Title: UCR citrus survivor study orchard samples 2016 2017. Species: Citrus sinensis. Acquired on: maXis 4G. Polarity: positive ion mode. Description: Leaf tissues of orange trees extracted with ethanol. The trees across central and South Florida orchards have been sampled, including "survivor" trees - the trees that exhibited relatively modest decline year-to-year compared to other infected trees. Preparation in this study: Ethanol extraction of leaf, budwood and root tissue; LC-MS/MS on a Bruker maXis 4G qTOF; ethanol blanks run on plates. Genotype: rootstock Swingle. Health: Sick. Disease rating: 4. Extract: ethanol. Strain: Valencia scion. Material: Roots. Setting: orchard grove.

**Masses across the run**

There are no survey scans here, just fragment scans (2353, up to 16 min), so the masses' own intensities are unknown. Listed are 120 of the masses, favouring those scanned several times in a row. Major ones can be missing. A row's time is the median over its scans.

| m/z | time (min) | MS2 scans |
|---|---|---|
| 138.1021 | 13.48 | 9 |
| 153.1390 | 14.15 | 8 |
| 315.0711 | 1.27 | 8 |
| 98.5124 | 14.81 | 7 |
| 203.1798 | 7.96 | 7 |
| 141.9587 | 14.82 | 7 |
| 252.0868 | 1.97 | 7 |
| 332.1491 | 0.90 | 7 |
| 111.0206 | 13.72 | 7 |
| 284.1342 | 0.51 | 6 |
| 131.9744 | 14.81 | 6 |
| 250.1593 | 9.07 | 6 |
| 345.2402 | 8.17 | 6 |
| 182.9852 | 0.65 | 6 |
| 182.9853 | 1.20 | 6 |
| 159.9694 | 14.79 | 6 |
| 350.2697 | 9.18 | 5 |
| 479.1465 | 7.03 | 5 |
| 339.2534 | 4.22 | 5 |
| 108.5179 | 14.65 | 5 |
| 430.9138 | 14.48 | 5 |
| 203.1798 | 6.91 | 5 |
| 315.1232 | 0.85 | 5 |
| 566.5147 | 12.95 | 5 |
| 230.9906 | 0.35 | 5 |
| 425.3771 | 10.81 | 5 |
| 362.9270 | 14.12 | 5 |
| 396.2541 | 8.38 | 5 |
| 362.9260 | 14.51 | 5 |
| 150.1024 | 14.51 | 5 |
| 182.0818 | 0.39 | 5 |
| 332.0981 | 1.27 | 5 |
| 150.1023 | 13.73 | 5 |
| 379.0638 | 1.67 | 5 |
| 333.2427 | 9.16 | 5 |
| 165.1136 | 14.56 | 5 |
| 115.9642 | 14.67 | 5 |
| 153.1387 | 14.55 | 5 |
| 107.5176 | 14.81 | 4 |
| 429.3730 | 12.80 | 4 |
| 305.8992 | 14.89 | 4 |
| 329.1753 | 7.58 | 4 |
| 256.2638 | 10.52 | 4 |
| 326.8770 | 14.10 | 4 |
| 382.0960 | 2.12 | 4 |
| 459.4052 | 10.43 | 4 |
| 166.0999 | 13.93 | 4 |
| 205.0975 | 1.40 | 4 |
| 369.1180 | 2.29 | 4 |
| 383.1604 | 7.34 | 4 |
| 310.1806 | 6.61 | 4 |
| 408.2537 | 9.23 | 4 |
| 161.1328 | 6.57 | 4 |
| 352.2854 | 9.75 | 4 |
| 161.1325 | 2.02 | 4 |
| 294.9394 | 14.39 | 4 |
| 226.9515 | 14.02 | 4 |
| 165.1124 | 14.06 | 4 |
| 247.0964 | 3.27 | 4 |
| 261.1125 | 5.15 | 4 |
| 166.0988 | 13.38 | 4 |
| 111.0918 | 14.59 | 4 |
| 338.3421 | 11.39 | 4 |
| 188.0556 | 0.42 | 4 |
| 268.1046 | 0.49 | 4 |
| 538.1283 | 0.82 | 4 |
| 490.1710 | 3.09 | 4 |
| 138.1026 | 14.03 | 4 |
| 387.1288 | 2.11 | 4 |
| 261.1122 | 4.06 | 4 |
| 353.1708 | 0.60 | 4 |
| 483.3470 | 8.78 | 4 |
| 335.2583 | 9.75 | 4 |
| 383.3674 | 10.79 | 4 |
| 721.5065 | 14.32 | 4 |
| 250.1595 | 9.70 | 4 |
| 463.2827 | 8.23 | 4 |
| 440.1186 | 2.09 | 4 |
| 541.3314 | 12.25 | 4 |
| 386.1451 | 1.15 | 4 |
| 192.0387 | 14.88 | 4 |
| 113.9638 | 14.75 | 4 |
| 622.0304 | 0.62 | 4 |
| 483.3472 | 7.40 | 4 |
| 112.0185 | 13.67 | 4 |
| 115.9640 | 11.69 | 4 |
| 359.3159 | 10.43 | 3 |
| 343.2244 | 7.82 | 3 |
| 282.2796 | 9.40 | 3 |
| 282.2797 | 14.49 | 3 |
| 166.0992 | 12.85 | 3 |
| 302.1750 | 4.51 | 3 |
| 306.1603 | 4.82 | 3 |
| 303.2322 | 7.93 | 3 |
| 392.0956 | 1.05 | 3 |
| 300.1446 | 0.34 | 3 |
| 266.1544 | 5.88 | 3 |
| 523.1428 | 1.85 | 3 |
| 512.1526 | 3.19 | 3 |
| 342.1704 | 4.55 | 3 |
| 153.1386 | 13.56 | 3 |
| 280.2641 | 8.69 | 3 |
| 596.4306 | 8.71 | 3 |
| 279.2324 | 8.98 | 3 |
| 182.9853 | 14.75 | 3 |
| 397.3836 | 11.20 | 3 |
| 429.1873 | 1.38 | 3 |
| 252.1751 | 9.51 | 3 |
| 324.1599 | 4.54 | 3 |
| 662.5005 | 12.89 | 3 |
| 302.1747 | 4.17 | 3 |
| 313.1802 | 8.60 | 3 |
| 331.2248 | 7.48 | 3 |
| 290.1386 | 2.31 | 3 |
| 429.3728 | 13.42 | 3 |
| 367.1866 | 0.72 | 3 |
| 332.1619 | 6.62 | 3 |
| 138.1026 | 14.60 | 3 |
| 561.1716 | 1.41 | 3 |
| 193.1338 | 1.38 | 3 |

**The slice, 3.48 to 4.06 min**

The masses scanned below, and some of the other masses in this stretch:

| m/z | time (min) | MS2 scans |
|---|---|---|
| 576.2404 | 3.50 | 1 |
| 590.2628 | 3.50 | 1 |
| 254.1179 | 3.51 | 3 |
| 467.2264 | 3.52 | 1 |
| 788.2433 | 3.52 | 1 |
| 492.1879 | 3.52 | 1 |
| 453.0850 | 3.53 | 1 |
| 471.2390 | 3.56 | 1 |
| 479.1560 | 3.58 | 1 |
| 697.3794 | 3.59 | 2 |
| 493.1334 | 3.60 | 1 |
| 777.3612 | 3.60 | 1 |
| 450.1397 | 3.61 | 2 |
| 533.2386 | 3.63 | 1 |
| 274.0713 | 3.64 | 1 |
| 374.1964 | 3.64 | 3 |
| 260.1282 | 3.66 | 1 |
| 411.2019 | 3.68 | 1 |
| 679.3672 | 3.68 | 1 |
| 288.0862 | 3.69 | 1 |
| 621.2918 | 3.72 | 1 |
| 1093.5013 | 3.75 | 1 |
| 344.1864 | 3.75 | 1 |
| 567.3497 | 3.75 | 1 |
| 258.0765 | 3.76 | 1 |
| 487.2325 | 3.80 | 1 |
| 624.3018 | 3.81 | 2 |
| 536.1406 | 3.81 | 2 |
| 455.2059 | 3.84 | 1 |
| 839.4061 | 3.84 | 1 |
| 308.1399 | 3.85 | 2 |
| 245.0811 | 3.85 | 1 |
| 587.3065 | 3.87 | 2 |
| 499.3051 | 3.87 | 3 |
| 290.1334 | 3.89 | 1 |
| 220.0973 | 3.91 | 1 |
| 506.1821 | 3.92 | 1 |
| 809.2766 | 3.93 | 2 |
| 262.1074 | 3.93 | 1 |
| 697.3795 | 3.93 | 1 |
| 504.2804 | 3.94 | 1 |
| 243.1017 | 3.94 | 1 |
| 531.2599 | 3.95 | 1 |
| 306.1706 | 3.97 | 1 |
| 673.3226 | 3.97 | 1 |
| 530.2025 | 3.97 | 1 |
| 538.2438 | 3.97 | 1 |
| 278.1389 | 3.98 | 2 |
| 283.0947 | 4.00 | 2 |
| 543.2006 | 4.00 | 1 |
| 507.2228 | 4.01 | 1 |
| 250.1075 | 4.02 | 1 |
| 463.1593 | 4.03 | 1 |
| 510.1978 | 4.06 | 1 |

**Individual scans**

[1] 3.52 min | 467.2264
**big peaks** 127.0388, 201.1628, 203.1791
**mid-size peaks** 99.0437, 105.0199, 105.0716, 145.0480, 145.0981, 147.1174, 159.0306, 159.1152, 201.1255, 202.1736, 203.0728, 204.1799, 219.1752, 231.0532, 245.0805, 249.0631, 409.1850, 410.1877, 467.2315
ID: Small ions: 147.1174 C11H15+, 127.0388 C6H7O3+.

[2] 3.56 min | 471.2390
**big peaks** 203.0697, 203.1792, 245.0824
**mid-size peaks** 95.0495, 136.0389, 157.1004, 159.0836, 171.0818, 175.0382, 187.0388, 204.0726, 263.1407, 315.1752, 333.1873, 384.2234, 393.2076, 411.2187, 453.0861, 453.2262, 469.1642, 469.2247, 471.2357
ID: Best ion formula, uncertain: C27H35O7+. A better scan would help confirm this. Confidence 0.85.
Peak formulas, by exact mass: 95.0495 C6H7O+; 157.1004 C12H13+; 187.0388 C11H7O3+; 203.0697 C12H11O3+; 203.1792 C15H23+; 393.2076 C25H29O4+ (C2H6O3 lost); 471.2357 precursor
Structure candidates for C27H34O7 [M+H]+, most likely first: COC(=O)CC1C(C)(C)C(O)C2CC3C4=CC(=O)OC(c5ccoc5)C4(C)CCC3C1(C)C2=O (0.10); not listed (0.90)

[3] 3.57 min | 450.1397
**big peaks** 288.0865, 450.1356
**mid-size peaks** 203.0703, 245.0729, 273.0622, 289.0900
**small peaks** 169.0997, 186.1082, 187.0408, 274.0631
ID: Likely formula C21H23NO10 ([M+H]+, ion C21H24NO10+). Confidence 0.90.
Peak formulas, by exact mass: 203.0703 C12H11O3+; 288.0865 C15H14NO5+ (C6H10O5 lost); 450.1356 precursor

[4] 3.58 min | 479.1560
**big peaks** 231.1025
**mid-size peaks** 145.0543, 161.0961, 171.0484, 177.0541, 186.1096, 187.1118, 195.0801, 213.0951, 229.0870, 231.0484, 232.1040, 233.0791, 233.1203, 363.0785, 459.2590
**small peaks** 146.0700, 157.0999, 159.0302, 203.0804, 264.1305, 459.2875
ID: Best ion formula, uncertain: C23H27O11+. A better scan would help confirm this. Confidence 0.69.
Peak formulas, by exact mass: 161.0961 C11H13O+; 177.0541 C10H9O3+; 187.1118 C13H15O+; 195.0801 C14H11O+; 229.0870 C14H13O3+; 231.1025 C14H15O3+

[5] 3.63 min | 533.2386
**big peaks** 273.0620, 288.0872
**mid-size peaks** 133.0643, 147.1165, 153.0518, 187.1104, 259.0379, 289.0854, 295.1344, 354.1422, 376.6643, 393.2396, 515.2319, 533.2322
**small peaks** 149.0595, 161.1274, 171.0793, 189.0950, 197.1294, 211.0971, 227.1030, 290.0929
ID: Best ion formula, uncertain: C28H37O10+. A better scan would help confirm this. Some main peaks are unassigned, so the spectrum may be mixed.

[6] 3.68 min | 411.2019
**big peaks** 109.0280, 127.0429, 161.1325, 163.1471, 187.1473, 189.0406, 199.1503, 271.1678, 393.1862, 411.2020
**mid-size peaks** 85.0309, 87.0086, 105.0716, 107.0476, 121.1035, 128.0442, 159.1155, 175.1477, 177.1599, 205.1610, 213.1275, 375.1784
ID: Likely formula C21H30O8 ([M+H]+, ion C21H31O8+).

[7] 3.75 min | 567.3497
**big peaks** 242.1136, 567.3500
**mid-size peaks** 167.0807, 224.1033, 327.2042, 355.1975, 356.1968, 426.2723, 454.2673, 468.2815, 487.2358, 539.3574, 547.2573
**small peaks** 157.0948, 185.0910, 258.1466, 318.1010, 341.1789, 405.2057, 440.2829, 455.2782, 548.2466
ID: Likely formula C27H46N6O7 ([M+H]+, ion C27H47N6O7+). Confidence 0.95.
Peak formulas, by exact mass: 167.0807 C6H9N5O+•; 185.0910 C6H11N5O2+•; 224.1033 C10H14N3O3+; 242.1136 C10H16N3O4+; 327.2042 C17H29NO5+•; 341.1789 C10H25N6O7+; 355.1975 C16H27N4O5+; 405.2057 C24H27N3O3+•; 426.2723 C20H36N5O5+ (C7H11NO2 lost); 454.2673 C21H36N5O6+ (C6H11NO lost); 468.2815 C22H38N5O6+ (C5H9NO lost); 539.3574 C26H47N6O6+ (CO lost); 567.3500 precursor
Structure candidates for C27H46N6O7 [M+H]+, most likely first: Cyclo(glycylleucylvalylleucylprolylseryl), CC(C)CC1N=C(O)C(C(C)C)N=C(O)C(CC(C)C)N=C(O)CN=C(O)C(CO)N=C(O)C2CCCN2C1=O (0.09); CCC(C)C1NC(=O)CNC(=O)C(CO)NC(=O)C2CCCN2C(=O)C(C(C)CC)NC(=O)C(C(C)C)NC1=O (in silico) (0.06); not listed (0.85)

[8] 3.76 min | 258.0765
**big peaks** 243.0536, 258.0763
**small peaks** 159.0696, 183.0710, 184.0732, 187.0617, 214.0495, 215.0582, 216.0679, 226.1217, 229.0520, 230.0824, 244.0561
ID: Likely formula C14H11NO4 ([M+H]+, ion C14H12NO4+). Confidence 0.90.
Peak formulas, by exact mass: 215.0582 C12H9NO3+•; 230.0824 C13H12NO3+ (CO lost); 243.0536 C13H9NO4+•; 258.0763 precursor

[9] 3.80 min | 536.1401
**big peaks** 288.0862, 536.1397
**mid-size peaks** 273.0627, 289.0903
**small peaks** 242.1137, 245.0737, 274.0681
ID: Best ion formula, uncertain: C24H26NO13+. Confidence 0.82.
Peak formulas, by exact mass: 273.0627 C14H11NO5+•; 288.0862 C15H14NO5+; 536.1397 precursor

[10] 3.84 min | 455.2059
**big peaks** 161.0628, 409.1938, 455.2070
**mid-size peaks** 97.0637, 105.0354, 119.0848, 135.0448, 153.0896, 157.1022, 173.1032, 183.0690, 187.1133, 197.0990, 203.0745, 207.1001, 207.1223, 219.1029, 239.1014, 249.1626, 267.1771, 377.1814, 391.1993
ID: Best ion formula, uncertain: C26H31O7+. A better scan would help confirm this.

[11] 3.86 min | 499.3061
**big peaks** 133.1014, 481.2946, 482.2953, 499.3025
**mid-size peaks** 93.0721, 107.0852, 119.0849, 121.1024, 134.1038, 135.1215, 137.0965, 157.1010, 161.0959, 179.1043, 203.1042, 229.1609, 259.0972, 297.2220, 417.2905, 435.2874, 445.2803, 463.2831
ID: The ion is C30H43O6+. Confidence 0.98.
Peak formulas, by exact mass: 107.0852 C8H11+; 119.0849 C9H11+; 133.1014 C10H13+; 137.0965 C9H13O+; 157.1010 C12H13+; 161.0959 C11H13O+; 259.0972 C15H15O4+; 297.2220 C21H29O+; 481.2946 C30H41O5+ (H2O lost); 499.3025 precursor

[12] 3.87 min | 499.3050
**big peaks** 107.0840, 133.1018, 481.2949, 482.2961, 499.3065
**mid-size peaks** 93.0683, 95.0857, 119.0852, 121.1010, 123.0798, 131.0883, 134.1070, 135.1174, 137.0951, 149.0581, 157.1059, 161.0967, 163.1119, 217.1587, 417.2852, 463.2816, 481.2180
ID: Best ion formula, uncertain: C30H43O6+. Confidence 0.60.
Peak formulas, by exact mass: 95.0857 C7H11+; 119.0852 C9H11+; 121.1010 C9H13+; 123.0798 C8H11O+; 133.1018 C10H13+; 135.1174 C10H15+; 161.0967 C11H13O+; 163.1119 C11H15O+; 217.1587 C15H21O+; 481.2949 C30H41O5+ (H2O lost); 499.3065 precursor

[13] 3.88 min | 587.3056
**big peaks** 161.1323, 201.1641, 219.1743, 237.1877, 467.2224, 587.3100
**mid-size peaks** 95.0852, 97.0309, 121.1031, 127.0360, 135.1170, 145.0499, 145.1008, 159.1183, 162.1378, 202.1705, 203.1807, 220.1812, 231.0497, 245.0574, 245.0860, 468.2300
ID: Best ion formula, uncertain: C29H47O12+. A better scan would help confirm this. Confidence 0.79.
Peak formulas, by exact mass: 95.0852 C7H11+; 135.1170 C10H15+; 145.0499 C6H9O4+; 145.1008 C11H13+; 161.1323 C12H17+; 201.1641 C15H21+; 219.1743 C15H23O+; 231.0497 C9H11O7+; 245.0860 C7H17O9+; 587.3100 precursor

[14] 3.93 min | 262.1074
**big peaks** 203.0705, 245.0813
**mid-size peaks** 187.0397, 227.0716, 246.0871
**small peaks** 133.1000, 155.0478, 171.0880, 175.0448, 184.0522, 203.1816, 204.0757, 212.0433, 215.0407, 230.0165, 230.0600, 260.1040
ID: Best ion formula, uncertain: C14H16NO4+. This ion alone may not settle the call. Confidence 0.74.
Peak formulas, by exact mass: 187.0397 C11H7O3+ (C3H9NO lost); 203.0705 C12H11O3+ (C2H5NO lost); 245.0813 C14H13O4+ (NH3 lost)

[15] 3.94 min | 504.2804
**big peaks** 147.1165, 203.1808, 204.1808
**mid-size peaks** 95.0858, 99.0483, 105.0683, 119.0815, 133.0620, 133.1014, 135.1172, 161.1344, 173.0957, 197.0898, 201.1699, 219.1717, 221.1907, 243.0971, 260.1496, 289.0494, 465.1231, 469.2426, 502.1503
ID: Best ion formula, uncertain: C24H42NO10+.

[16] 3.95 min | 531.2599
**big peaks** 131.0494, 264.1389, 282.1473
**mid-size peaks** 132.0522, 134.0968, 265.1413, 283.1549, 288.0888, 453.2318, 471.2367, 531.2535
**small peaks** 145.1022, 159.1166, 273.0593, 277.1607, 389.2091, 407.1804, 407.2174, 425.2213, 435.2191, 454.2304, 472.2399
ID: Best ion formula, uncertain: C29H39O9+. A better scan would help confirm this.

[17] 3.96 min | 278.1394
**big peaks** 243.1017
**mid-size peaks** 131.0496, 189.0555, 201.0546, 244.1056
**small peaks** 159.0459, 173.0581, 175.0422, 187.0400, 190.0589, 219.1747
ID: Likely formula C15H16O4 ([M+NH4]+, ion C15H20NO4+). Confidence 1.00.
Peak formulas, by exact mass: 131.0496 C9H7O+ (C6H13NO3 lost); 189.0555 C11H9O3+ (C4H11NO lost); 201.0546 C12H9O3+; 243.1017 C15H15O3+ (H2O + NH3 lost)

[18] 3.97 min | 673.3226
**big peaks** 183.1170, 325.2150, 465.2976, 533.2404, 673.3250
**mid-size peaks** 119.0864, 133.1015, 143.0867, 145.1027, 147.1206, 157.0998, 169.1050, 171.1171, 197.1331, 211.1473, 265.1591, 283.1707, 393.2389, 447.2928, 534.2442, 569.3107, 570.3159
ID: Small ions: 171.1171 C13H15+, 133.1015 C10H13+.

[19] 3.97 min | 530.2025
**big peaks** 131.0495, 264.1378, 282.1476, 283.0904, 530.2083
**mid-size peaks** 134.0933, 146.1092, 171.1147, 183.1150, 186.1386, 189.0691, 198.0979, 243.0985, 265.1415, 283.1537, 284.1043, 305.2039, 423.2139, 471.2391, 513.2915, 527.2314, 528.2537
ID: Likely formula C27H31NO10 ([M+H]+, ion C27H32NO10+). Confidence 0.73.
Peak formulas, by exact mass: 131.0495 C9H7O+; 189.0691 C15H9+; 198.0979 C6H16NO6+; 264.1378 C18H18NO+; 530.2083 precursor

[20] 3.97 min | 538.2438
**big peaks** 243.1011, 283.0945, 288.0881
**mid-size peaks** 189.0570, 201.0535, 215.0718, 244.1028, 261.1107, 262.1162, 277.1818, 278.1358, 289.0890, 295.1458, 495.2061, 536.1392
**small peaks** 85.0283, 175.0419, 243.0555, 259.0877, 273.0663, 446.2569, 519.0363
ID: Comes out with scan 17, and the two masses fit one molecule, C15H16O4, as [M+NH4]+ there and [2M+NH4]+ here. So this ion is probably C30H36NO8+.

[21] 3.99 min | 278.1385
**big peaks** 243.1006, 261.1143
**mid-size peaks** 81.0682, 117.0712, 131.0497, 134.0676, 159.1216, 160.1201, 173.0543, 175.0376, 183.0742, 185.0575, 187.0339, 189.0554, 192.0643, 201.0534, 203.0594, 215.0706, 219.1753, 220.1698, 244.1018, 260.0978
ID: Best ion formula, uncertain: C15H20NO4+.

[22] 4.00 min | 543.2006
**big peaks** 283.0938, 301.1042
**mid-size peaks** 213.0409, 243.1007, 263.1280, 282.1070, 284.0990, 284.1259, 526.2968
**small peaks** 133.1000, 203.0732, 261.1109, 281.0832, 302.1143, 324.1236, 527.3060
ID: Comes out with scan 17, and the two masses fit one molecule, C15H16O4, as [M+NH4]+ there and [2M+Na]+ here. So this ion is probably C30H32NaO8+.
Peak formulas, by exact mass: 261.1109 C13H18NaO4+; 263.1280 C15H19O4+; 283.0938 C15H16NaO4+; 284.1259 C14H20O6+•; 301.1042 C15H18NaO5+

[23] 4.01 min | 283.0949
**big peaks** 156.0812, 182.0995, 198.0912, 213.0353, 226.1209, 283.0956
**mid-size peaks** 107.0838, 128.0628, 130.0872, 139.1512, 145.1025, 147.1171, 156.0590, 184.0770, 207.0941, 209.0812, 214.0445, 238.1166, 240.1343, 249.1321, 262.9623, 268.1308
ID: Appears at about the same time as scan 17, and the two masses fit one molecule, C15H16O4, as [M+NH4]+ there and [M+Na]+ here. So this ion is probably C15H16NaO4+.

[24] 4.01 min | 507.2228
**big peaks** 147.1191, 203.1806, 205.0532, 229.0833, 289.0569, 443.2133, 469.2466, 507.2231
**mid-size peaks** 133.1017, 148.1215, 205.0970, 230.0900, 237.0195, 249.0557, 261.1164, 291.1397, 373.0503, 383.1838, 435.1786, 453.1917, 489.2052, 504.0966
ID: Best ion formula, uncertain: C26H35O10+. A better scan would help confirm this.

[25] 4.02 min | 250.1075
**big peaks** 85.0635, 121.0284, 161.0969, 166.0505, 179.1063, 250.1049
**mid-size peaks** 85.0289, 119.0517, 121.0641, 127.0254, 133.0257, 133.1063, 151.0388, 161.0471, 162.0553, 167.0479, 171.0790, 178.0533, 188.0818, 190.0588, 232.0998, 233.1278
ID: Small ions: 151.0388 C8H7O3+, 85.0289 C4H5O2+.

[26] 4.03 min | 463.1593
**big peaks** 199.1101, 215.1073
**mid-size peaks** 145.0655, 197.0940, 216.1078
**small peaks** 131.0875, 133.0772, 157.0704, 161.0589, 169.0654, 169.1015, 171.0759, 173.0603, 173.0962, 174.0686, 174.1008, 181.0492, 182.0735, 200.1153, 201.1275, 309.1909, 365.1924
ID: Best ion formula, uncertain: C23H27O10+. A better scan would help confirm this. Confidence 0.58.
Peak formulas, by exact mass: 145.0655 C10H9O+; 173.0962 C12H13O+; 201.1275 C14H17O+; 215.1073 C14H15O2+

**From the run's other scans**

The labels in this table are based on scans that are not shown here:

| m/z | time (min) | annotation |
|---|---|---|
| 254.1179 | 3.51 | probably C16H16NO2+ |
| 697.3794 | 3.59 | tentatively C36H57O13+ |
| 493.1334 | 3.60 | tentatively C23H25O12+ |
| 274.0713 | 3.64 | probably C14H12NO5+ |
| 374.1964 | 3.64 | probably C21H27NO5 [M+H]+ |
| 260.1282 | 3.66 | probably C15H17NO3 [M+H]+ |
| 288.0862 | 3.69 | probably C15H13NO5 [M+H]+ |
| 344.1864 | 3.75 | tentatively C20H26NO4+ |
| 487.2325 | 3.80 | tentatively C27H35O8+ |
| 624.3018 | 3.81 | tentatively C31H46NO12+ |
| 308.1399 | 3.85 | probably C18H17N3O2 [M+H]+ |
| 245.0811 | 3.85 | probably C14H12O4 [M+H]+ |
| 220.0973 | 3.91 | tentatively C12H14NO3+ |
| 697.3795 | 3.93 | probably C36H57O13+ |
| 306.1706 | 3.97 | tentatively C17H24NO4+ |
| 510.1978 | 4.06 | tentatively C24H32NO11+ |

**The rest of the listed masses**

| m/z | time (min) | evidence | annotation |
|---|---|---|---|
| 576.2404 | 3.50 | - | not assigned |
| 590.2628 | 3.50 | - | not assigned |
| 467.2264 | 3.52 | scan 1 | not assigned |
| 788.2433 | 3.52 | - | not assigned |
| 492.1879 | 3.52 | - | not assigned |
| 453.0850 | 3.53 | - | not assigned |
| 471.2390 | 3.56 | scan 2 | tentatively C27H35O7+ |
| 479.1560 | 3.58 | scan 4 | tentatively C23H27O11+ |
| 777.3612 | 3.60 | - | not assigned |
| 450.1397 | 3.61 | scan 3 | probably C21H23NO10 [M+H]+ |
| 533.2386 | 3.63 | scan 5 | tentatively C28H37O10+ (the spectrum may be mixed) |
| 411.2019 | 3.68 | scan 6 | probably C21H30O8 [M+H]+ |
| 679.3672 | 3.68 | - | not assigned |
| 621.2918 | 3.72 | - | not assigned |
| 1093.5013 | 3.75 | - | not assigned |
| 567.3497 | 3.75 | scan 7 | probably C27H46N6O7 [M+H]+ |
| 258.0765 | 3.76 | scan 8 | probably C14H11NO4 [M+H]+ |
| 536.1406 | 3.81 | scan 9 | tentatively C24H26NO13+ |
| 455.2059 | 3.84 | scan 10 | tentatively C26H31O7+ |
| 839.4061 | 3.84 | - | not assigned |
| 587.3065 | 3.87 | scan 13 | tentatively C29H47O12+ |
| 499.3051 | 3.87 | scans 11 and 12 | C30H43O6+ |
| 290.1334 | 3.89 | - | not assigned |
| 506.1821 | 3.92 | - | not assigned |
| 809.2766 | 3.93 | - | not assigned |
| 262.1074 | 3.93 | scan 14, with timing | probably [M+NH4]+ of the molecule that gives 245.0811 (C14H12O4) |
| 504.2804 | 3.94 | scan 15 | tentatively C24H42NO10+ |
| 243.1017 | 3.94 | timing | probably [M+H-H2O]+ of the molecule that gives 278.1389 (C15H16O4) |
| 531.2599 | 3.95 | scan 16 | tentatively C29H39O9+ |
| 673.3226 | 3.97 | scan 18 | not assigned |
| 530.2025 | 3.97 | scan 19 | probably C27H31NO10 [M+H]+ |
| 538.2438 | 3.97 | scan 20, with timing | probably [2M+NH4]+ of the molecule that gives 278.1389 (C15H16O4) |
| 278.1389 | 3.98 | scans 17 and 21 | probably C15H16O4 [M+NH4]+ |
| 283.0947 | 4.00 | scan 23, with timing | probably [M+Na]+ of the molecule that gives 278.1389 (C15H16O4) |
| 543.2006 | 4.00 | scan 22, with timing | probably [2M+Na]+ of the molecule that gives 278.1389 (C15H16O4) |
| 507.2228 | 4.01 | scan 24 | tentatively C26H35O10+ |
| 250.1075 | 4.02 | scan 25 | not assigned |
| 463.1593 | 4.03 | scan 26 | tentatively C23H27O10+ |

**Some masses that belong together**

- At 3.85 min, 2 masses probably come from one molecule, C14H12O4: 245.0811 [M+H]+ and 262.1074 [M+NH4]+.
- At 3.98 min, 5 masses probably come from one molecule, C15H16O4: 278.1389 [M+NH4]+, 283.0947 [M+Na]+, 243.1017 [M+H-H2O]+, 543.2006 [2M+Na]+ and 538.2438 [2M+NH4]+.